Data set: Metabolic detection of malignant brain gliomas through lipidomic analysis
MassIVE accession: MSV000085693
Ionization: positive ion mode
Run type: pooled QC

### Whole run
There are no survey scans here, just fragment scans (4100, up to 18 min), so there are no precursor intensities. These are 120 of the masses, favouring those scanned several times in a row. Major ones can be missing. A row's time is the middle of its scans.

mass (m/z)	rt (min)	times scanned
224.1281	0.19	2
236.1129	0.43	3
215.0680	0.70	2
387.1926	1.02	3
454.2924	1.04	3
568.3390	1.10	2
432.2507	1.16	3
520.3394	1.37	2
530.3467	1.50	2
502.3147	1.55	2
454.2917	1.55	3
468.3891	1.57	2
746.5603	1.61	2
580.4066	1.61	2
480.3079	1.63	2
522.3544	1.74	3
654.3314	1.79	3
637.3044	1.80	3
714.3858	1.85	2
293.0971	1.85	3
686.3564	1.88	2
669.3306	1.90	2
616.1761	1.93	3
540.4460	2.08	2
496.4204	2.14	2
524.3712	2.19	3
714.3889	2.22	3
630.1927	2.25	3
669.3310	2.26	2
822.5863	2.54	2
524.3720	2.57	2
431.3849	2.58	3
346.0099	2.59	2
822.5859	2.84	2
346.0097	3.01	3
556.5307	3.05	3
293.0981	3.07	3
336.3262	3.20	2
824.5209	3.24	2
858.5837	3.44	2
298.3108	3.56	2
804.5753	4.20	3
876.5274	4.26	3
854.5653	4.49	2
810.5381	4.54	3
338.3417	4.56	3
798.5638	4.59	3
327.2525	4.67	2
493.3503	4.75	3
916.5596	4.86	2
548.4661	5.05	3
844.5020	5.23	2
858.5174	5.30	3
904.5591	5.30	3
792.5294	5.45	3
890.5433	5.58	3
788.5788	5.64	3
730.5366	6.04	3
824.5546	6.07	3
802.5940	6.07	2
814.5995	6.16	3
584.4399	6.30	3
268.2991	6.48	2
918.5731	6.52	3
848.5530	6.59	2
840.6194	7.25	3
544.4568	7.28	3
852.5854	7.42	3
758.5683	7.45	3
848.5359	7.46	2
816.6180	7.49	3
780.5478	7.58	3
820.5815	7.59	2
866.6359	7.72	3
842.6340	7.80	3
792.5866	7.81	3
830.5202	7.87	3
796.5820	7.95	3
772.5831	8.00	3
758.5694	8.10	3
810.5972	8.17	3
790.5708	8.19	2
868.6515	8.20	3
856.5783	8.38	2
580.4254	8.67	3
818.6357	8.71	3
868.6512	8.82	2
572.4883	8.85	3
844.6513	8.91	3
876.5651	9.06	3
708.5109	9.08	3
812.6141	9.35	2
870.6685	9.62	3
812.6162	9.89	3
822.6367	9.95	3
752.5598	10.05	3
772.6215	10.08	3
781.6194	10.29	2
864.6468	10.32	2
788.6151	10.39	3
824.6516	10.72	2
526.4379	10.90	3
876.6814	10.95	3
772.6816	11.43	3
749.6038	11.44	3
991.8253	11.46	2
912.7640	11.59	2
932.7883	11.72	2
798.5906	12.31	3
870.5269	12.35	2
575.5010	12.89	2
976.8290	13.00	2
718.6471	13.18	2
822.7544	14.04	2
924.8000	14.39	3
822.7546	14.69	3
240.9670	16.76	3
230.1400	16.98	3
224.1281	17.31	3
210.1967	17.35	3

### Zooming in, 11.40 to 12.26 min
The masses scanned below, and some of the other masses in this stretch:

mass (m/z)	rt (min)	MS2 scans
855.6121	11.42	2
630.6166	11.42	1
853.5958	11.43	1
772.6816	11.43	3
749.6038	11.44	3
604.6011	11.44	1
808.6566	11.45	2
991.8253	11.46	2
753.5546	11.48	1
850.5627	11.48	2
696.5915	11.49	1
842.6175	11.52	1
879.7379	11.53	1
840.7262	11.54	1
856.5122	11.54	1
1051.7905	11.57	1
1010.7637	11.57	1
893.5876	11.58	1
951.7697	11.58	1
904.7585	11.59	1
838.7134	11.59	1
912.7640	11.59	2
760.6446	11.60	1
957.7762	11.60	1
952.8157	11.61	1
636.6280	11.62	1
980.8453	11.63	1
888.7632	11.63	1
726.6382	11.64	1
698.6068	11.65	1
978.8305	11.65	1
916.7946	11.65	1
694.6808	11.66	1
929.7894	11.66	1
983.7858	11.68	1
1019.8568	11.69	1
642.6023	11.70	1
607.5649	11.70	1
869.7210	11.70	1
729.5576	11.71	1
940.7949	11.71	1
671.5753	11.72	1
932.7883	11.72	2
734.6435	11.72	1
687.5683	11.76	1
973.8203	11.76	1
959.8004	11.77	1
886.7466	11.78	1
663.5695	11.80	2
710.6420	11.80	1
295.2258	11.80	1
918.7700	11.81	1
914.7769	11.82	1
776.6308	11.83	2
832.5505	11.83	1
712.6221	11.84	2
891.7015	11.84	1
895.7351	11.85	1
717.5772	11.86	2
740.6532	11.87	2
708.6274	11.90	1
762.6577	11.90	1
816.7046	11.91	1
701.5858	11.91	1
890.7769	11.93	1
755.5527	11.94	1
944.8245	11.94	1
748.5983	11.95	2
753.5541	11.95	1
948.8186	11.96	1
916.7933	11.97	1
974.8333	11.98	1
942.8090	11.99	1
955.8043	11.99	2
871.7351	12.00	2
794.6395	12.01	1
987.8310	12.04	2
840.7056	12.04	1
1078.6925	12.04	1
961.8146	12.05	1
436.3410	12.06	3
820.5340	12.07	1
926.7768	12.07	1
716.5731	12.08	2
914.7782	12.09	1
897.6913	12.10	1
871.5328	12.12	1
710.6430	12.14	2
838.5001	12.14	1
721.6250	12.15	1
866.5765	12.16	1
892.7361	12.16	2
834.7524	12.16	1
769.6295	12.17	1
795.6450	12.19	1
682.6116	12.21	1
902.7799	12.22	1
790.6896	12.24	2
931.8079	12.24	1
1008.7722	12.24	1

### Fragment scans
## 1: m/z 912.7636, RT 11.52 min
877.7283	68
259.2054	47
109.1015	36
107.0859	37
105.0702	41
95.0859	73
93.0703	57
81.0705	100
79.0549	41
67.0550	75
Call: The ion is C57H102NO7+. Likely class: Glycerolipids.
Fragment ions: m/z 67.0550 C5H7+; m/z 79.0549 C6H7+; m/z 81.0705 C6H9+; m/z 93.0703 C7H9+; m/z 95.0859 C7H11+; m/z 105.0702 C8H9+; m/z 107.0859 C8H11+; m/z 109.1015 C8H13+; m/z 259.2054 C18H27O+; m/z 877.7283 C57H97O6+ loss of H2O + NH3

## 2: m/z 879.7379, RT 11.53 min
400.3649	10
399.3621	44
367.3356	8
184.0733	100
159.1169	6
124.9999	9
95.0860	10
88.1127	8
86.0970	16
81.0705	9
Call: Fragments with one fitting formula: 95.0860 C7H11+, 88.1127 C5H14N+, 86.0970 C5H12N+, 81.0705 C6H9+.

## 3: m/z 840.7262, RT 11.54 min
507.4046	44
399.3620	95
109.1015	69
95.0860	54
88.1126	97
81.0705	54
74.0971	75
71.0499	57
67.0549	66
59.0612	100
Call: Fragments with one fitting formula: 109.1015 C8H13+, 95.0860 C7H11+, 88.1126 C5H14N+, 81.0705 C6H9+, 74.0971 C4H12N+, 67.0549 C5H7+, 59.0612 C2H7N2+.

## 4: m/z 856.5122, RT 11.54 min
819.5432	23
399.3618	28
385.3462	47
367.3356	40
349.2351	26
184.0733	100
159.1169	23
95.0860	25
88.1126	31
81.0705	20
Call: Fragments with one fitting formula: 159.1169 C12H15+, 95.0860 C7H11+, 88.1126 C5H14N+, 81.0705 C6H9+.

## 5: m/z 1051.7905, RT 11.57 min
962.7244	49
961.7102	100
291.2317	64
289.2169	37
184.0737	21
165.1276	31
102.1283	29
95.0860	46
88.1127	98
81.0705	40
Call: Fragments with one fitting formula: 102.1283 C6H16N+, 95.0860 C7H11+, 88.1127 C5H14N+, 81.0705 C6H9+.

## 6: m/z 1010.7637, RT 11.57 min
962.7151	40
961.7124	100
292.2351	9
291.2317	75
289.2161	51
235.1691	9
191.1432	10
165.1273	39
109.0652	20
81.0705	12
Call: Tentative composition C61H104NO10+.
Fragment ions: m/z 81.0705 C6H9+; m/z 109.0652 C7H9O+; m/z 165.1273 C11H17O+; m/z 191.1432 C13H19O+; m/z 235.1691 C15H23O2+; m/z 289.2161 C19H29O2+; m/z 291.2317 C19H31O2+; m/z 961.7124 C60H97O9+

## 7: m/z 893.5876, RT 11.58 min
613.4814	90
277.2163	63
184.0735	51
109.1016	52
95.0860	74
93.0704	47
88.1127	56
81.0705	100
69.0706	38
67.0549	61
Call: Fragments with one fitting formula: 109.1016 C8H13+, 95.0860 C7H11+, 93.0704 C7H9+, 88.1127 C5H14N+, 81.0705 C6H9+, 69.0706 C5H9+, 67.0549 C5H7+.

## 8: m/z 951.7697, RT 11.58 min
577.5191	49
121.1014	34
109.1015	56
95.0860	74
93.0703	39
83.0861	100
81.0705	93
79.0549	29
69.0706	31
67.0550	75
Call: Fragments with one fitting formula: 121.1014 C9H13+, 109.1015 C8H13+, 95.0860 C7H11+, 93.0703 C7H9+, 83.0861 C6H11+, 81.0705 C6H9+, 79.0549 C6H7+, 69.0706 C5H9+, 67.0550 C5H7+.

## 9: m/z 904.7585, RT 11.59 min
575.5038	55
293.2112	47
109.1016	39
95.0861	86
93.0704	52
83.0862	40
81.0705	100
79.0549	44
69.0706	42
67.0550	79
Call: The ion is C55H102NO8+.
Fragment ions: m/z 67.0550 C5H7+; m/z 69.0706 C5H9+; m/z 79.0549 C6H7+; m/z 81.0705 C6H9+; m/z 83.0862 C6H11+; m/z 93.0704 C7H9+; m/z 95.0861 C7H11+; m/z 109.1016 C8H13+; m/z 293.2112 C18H29O3+; m/z 575.5038 C37H67O4+

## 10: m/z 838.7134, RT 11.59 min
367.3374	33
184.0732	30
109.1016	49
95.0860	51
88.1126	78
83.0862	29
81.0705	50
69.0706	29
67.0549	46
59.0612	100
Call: Tentative composition C50H96NO8+. Likely class: Glycerolipids. A better scan would help confirm this.
Fragment ions: m/z 67.0549 C5H7+; m/z 69.0706 C5H9+; m/z 81.0705 C6H9+; m/z 83.0862 C6H11+; m/z 95.0860 C7H11+; m/z 109.1016 C8H13+; m/z 367.3374 C27H43+

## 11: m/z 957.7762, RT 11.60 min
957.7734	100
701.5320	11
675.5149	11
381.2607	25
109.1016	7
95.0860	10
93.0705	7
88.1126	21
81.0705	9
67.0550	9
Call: Tentative composition C57H106NaO9+.
Fragment ions: m/z 67.0550 C5H7+; m/z 81.0705 C6H9+; m/z 93.0705 C7H9+; m/z 95.0860 C7H11+; m/z 109.1016 C8H13+; m/z 675.5149 C39H72NaO7+; m/z 701.5320 C41H74NaO7+; m/z 957.7734 C57H106NaO9+ precursor

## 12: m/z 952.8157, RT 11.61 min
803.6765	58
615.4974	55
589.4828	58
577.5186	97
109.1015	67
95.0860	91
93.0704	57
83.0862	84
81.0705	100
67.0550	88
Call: Fragments with one fitting formula: 109.1015 C8H13+, 95.0860 C7H11+, 93.0704 C7H9+, 83.0862 C6H11+, 81.0705 C6H9+, 67.0550 C5H7+.

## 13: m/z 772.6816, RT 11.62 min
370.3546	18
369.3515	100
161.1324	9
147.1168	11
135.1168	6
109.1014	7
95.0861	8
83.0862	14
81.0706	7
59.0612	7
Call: Fragments with one fitting formula: 135.1168 C10H15+, 109.1014 C8H13+, 95.0861 C7H11+, 83.0862 C6H11+, 81.0706 C6H9+, 59.0612 C2H7N2+.

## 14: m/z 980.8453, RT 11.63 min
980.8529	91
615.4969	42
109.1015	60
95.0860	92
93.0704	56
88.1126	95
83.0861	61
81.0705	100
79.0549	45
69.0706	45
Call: Fragments with one fitting formula: 109.1015 C8H13+, 95.0860 C7H11+, 93.0704 C7H9+, 88.1126 C5H14N+, 83.0861 C6H11+, 81.0705 C6H9+, 79.0549 C6H7+, 69.0706 C5H9+.

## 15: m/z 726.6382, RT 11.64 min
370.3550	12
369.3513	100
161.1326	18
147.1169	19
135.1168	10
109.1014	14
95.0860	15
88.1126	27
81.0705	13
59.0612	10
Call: The ion is C47H84NO4+. Likely class: Steroids and steroid derivatives.
Fragment ions: m/z 81.0705 C6H9+; m/z 95.0860 C7H11+; m/z 109.1014 C8H13+; m/z 135.1168 C10H15+; m/z 147.1169 C11H15+; m/z 161.1326 C12H17+; m/z 369.3513 C27H45+

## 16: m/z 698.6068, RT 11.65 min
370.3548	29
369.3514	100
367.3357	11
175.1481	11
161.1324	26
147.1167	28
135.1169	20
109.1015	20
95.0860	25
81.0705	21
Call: C45H80NO4+; most likely C45H76O4 as [M+NH4]+. No structure assigned.
Fragment ions: m/z 81.0705 C6H9+; m/z 95.0860 C7H11+; m/z 109.1015 C8H13+; m/z 135.1169 C10H15+; m/z 147.1167 C11H15+; m/z 161.1324 C12H17+; m/z 175.1481 C13H19+; m/z 367.3357 C27H43+; m/z 369.3514 C27H45+

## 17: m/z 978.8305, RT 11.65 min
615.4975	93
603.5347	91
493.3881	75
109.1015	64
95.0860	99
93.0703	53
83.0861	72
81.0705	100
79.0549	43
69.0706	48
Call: Fragments with one fitting formula: 109.1015 C8H13+, 95.0860 C7H11+, 93.0703 C7H9+, 83.0861 C6H11+, 81.0705 C6H9+, 79.0549 C6H7+, 69.0706 C5H9+.

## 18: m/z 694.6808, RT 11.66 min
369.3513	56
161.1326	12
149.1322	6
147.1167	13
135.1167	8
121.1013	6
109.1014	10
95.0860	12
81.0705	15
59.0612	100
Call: Fragments with one fitting formula: 161.1326 C12H17+, 121.1013 C9H13+, 109.1014 C8H13+, 95.0860 C7H11+, 81.0705 C6H9+, 59.0612 C2H7N2+. Formula candidates: C43H88N3O3+ 0.33.

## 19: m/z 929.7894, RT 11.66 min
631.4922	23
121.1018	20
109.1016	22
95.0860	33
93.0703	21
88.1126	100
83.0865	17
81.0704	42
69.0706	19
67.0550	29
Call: The ion is C57H105N2O7+. Another ion of the same compound would help confirm this.
Fragment ions: m/z 67.0550 C5H7+; m/z 69.0706 C5H9+; m/z 81.0704 C6H9+; m/z 83.0865 C6H11+; m/z 88.1126 C5H14N+; m/z 93.0703 C7H9+; m/z 95.0860 C7H11+; m/z 109.1016 C8H13+; m/z 121.1018 C9H13+; m/z 631.4922 C39H67O6+

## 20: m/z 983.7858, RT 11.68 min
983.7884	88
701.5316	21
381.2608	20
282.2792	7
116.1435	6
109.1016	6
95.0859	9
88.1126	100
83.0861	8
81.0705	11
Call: Tentative composition C59H108NaO9+.

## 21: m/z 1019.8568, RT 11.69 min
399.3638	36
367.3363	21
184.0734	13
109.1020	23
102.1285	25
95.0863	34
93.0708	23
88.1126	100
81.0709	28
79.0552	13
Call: Fragments with one fitting formula: 109.1020 C8H13+, 102.1285 C6H16N+, 95.0863 C7H11+, 93.0708 C7H9+, 88.1126 C5H14N+, 81.0709 C6H9+, 79.0552 C6H7+.

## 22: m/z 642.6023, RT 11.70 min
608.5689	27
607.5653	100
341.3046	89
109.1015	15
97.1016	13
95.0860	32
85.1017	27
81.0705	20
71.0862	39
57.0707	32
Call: The fragments point to diacylglycerol: DG 18:0_18:0, C39H76O5, [M+NH4]+.
Fragment ions: m/z 57.0707 C4H9+; m/z 71.0862 C5H11+; m/z 81.0705 C6H9+; m/z 85.1017 C6H13+; m/z 95.0860 C7H11+; m/z 97.1016 C7H13+; m/z 109.1015 C8H13+; m/z 341.3046 C21H41O3+; m/z 607.5653 C39H75O4+ loss of H2O + NH3

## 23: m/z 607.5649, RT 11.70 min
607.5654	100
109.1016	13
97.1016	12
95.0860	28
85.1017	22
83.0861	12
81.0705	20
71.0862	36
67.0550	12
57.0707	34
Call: Appears at about the same time as scan 22, and the two masses fit one molecule, C39H76O5, as [M+NH4]+ there and [M+H-H2O]+ here. So this ion is probably C39H75O4+.
Fragment ions: m/z 57.0707 C4H9+; m/z 67.0550 C5H7+; m/z 71.0862 C5H11+; m/z 81.0705 C6H9+; m/z 83.0861 C6H11+; m/z 85.1017 C6H13+; m/z 95.0860 C7H11+; m/z 97.1016 C7H13+; m/z 109.1016 C8H13+; m/z 607.5654 C39H75O4+ precursor

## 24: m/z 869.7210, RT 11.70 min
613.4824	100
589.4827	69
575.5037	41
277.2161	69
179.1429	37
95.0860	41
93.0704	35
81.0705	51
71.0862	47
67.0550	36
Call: Tentative composition C53H98NaO7+.
Fragment ions: m/z 67.0550 C5H7+; m/z 71.0862 C5H11+; m/z 81.0705 C6H9+; m/z 93.0704 C7H9+; m/z 95.0860 C7H11+; m/z 179.1429 C12H19O+; m/z 613.4824 C37H66NaO5+

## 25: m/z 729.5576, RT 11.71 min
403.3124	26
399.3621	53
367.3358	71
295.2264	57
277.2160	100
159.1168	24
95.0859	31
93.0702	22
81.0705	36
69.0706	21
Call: Fragments with one fitting formula: 95.0859 C7H11+, 93.0702 C7H9+, 81.0705 C6H9+, 69.0706 C5H9+. Formula candidates: C45H78O5P+ 0.14.

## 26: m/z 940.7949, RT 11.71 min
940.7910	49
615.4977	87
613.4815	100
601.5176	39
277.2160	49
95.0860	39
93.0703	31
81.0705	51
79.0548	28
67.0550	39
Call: Tentative composition C59H106NO7+.
Fragment ions: m/z 67.0550 C5H7+; m/z 79.0548 C6H7+; m/z 81.0705 C6H9+; m/z 93.0703 C7H9+; m/z 95.0860 C7H11+; m/z 277.2160 C18H29O2+; m/z 601.5176 C39H69O4+; m/z 613.4815 C39H65O5+; m/z 615.4977 C39H67O5+; m/z 940.7910 C59H106NO7+ precursor

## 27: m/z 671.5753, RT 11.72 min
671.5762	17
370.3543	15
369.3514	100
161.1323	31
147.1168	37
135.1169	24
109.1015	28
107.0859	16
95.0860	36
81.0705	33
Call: Fragments with one fitting formula: 135.1169 C10H15+, 109.1015 C8H13+, 107.0859 C8H11+, 95.0860 C7H11+, 81.0705 C6H9+. Formula candidates: C47H75O2+ 0.49.

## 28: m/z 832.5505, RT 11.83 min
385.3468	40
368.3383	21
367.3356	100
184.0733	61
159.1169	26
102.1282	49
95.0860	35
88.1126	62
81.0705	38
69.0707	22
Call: Fragments with one fitting formula: 159.1169 C12H15+, 102.1282 C6H16N+, 95.0860 C7H11+, 88.1126 C5H14N+, 81.0705 C6H9+, 69.0707 C5H9+.

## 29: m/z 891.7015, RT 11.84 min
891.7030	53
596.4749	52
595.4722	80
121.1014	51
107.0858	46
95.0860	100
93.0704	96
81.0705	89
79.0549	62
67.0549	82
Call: Tentative composition C55H96NaO7+.
Fragment ions: m/z 67.0549 C5H7+; m/z 79.0549 C6H7+; m/z 81.0705 C6H9+; m/z 93.0704 C7H9+; m/z 95.0860 C7H11+; m/z 107.0858 C8H11+; m/z 121.1014 C9H13+; m/z 891.7030 C55H96NaO7+ precursor

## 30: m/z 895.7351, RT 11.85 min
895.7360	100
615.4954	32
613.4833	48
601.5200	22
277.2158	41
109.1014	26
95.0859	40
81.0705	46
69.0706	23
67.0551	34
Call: Tentative composition C55H100NaO7+.
Fragment ions: m/z 67.0551 C5H7+; m/z 69.0706 C5H9+; m/z 81.0705 C6H9+; m/z 95.0859 C7H11+; m/z 109.1014 C8H13+; m/z 615.4954 C37H68NaO5+; m/z 895.7360 C55H100NaO7+ precursor

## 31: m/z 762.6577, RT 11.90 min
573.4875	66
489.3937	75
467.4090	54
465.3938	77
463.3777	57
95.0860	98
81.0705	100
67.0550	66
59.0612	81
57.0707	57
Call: The ion is C47H88NO6+. Likely class: Glycerolipids.
Fragment ions: m/z 57.0707 C4H9+; m/z 67.0550 C5H7+; m/z 81.0705 C6H9+; m/z 95.0860 C7H11+; m/z 463.3777 C29H51O4+; m/z 465.3938 C29H53O4+; m/z 467.4090 C29H55O4+; m/z 489.3937 C31H53O4+; m/z 573.4875 C37H65O4+ loss of C10H23NO2

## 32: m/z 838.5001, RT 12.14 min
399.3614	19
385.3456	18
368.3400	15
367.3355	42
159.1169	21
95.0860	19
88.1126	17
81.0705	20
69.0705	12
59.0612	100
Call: Fragments with one fitting formula: 159.1169 C12H15+, 95.0860 C7H11+, 88.1126 C5H14N+, 81.0705 C6H9+, 69.0705 C5H9+, 59.0612 C2H7N2+.

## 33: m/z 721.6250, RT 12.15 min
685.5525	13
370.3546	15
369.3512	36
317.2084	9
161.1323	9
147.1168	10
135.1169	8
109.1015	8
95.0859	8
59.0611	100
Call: Tentative composition C47H81N2O3+. Another ion of the same compound would help confirm this.
Fragment ions: m/z 59.0611 C2H7N2+; m/z 95.0859 C7H11+; m/z 109.1015 C8H13+; m/z 135.1169 C10H15+; m/z 147.1168 C11H15+; m/z 161.1323 C12H17+

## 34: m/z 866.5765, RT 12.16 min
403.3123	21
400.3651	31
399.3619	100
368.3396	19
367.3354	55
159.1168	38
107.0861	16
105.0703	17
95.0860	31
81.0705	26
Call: Fragments with one fitting formula: 107.0861 C8H11+, 105.0703 C8H9+, 95.0860 C7H11+, 81.0705 C6H9+.

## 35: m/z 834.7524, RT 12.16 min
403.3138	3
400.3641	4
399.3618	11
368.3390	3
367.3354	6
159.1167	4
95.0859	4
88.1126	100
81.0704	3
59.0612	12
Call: Tentative composition C52H100NO6+.
Fragment ions: m/z 159.1167 C12H15+; m/z 367.3354 C27H43+; m/z 399.3618 C28H47O+

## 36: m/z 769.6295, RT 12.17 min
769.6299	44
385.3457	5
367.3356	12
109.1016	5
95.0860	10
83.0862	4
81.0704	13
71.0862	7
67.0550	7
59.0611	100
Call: Tentative composition C47H86NaO6+. A better scan would help confirm this. Some main peaks are unassigned, so the spectrum may be mixed.

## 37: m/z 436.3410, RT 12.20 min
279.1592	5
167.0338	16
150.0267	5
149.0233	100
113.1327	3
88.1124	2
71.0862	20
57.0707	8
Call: C26H46NO4+; most likely C26H42O4 as [M+NH4]+. No structure assigned. Likely class: Benzene and substituted derivatives.
Possible structures for C26H42O4 [M+NH4]+ (probability): 11% Dinonyl phthalate, CCCCCCCCCOC(=O)c1ccccc1C(=O)OCCCCCCCCC; 5% Octyl decyl phthalate, CCCCCCCCCCOC(=O)c1ccccc1C(=O)OCCCCCCCC; 4% 1-O-heptyl 2-O-undecyl benzene-1,2-dicarboxylate, CCCCCCCCCCCOC(=O)c1ccccc1C(=O)OCCCCCCC; 3% bis(2-ethylheptyl) benzene-1,2-dicarboxylate, CCCCCC(CC)COC(=O)c1ccccc1C(=O)OCC(CC)CCCCC; 77% none of these
Fragment ions: m/z 57.0707 C4H9+; m/z 71.0862 C5H11+; m/z 149.0233 C8H5O3+; m/z 167.0338 C8H7O4+; m/z 279.1592 C16H23O4+ loss of C10H23N

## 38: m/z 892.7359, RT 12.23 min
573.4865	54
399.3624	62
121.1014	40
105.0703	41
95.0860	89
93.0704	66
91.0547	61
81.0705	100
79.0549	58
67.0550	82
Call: The ion is C57H98NO6+. Likely class: Glycerolipids.
Fragment ions: m/z 67.0550 C5H7+; m/z 79.0549 C6H7+; m/z 81.0705 C6H9+; m/z 91.0547 C7H7+; m/z 93.0704 C7H9+; m/z 95.0860 C7H11+; m/z 105.0703 C8H9+; m/z 121.1014 C9H13+; m/z 399.3624 C28H47O+; m/z 573.4865 C37H65O4+

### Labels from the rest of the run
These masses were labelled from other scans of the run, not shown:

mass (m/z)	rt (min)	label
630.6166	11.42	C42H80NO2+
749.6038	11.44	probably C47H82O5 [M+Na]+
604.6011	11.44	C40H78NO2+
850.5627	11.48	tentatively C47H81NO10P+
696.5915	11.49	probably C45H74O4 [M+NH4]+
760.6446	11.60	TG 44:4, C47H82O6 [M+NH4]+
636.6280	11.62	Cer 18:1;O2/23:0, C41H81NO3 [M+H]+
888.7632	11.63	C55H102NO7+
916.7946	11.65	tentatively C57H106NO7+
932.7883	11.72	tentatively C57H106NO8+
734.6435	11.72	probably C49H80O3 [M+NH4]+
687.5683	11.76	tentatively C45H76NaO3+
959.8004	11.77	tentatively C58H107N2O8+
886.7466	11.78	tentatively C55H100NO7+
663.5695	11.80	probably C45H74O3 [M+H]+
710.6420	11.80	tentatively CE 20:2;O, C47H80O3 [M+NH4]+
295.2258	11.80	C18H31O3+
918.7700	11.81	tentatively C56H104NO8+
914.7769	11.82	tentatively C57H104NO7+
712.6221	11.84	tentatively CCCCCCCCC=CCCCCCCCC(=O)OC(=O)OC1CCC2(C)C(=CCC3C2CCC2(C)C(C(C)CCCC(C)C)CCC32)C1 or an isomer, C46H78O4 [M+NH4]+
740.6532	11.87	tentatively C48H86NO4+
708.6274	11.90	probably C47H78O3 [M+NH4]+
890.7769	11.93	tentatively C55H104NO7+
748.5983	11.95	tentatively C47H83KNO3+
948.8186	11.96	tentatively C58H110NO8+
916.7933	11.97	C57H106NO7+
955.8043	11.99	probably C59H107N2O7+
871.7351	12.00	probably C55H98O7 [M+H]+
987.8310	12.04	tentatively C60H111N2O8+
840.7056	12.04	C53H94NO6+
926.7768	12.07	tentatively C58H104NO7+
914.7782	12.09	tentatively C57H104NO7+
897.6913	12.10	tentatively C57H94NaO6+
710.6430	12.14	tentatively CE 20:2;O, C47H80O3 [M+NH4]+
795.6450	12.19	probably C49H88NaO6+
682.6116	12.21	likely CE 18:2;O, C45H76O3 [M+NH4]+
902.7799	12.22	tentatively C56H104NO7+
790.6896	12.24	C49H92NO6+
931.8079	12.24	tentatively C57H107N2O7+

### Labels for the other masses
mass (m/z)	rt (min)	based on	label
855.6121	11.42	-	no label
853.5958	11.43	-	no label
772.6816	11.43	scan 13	no label
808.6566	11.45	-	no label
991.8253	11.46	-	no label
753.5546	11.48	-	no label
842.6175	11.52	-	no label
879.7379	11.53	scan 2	no label
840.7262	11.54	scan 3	no label
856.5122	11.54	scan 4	no label
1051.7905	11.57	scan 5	no label
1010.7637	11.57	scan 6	tentatively C61H104NO10+
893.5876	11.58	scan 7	no label
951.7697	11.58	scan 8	no label
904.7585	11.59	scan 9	C55H102NO8+
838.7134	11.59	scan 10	tentatively C50H96NO8+
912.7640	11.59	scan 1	C57H102NO7+
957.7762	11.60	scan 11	tentatively C57H106NaO9+
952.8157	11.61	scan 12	no label
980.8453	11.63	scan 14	no label
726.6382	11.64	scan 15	C47H84NO4+
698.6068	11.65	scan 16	probably C45H76O4 [M+NH4]+
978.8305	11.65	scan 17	no label
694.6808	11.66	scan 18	no label
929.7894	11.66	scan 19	probably C57H105N2O7+
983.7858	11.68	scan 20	tentatively C59H108NaO9+
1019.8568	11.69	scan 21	no label
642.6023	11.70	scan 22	DG 18:0_18:0, C39H76O5 [M+NH4]+
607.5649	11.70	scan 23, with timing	probably [M+H-H2O]+ of the molecule that gives 642.6023 (DG 18:0_18:0)
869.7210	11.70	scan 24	tentatively C53H98NaO7+
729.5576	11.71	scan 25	no label
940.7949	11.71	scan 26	tentatively C59H106NO7+
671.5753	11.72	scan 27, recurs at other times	no label (perhaps background, or a peak's tail)
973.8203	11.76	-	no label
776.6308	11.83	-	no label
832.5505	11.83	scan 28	no label
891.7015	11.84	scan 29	tentatively C55H96NaO7+
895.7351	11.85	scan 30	tentatively C55H100NaO7+
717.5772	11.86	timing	probably [M+Na]+ of the molecule that gives 712.6221 (C46H78O4)
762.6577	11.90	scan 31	C47H88NO6+
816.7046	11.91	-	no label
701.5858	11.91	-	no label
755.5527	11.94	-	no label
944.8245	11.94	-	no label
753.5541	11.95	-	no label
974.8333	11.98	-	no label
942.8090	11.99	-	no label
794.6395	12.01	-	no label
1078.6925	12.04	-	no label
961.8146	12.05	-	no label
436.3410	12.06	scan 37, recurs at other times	probably C26H42O4 [M+NH4]+ (perhaps background, or a peak's tail)
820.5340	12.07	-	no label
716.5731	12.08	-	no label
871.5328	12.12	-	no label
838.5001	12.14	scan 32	no label
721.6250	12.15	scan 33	tentatively C47H81N2O3+
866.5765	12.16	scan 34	no label
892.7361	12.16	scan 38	C57H98NO6+
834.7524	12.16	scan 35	tentatively C52H100NO6+
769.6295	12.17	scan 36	tentatively C47H86NaO6+ (the spectrum may be mixed)
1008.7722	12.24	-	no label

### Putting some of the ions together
- At 11.70 min, 2 masses probably come from one molecule, DG 18:0_18:0 (C39H76O5): 642.6023 [M+NH4]+ and 607.5649 [M+H-H2O]+.
- At 11.84 min, 2 masses probably come from one molecule, tentatively CCCCCCCCC=CCCCCCCCC(=O)OC(=O)OC1CCC2(C)C(=CCC3C2CCC2(C)C(C(C)CCCC(C)C)CCC32)C1 or an isomer (C46H78O4): 712.6221 [M+NH4]+ and 717.5772 [M+Na]+.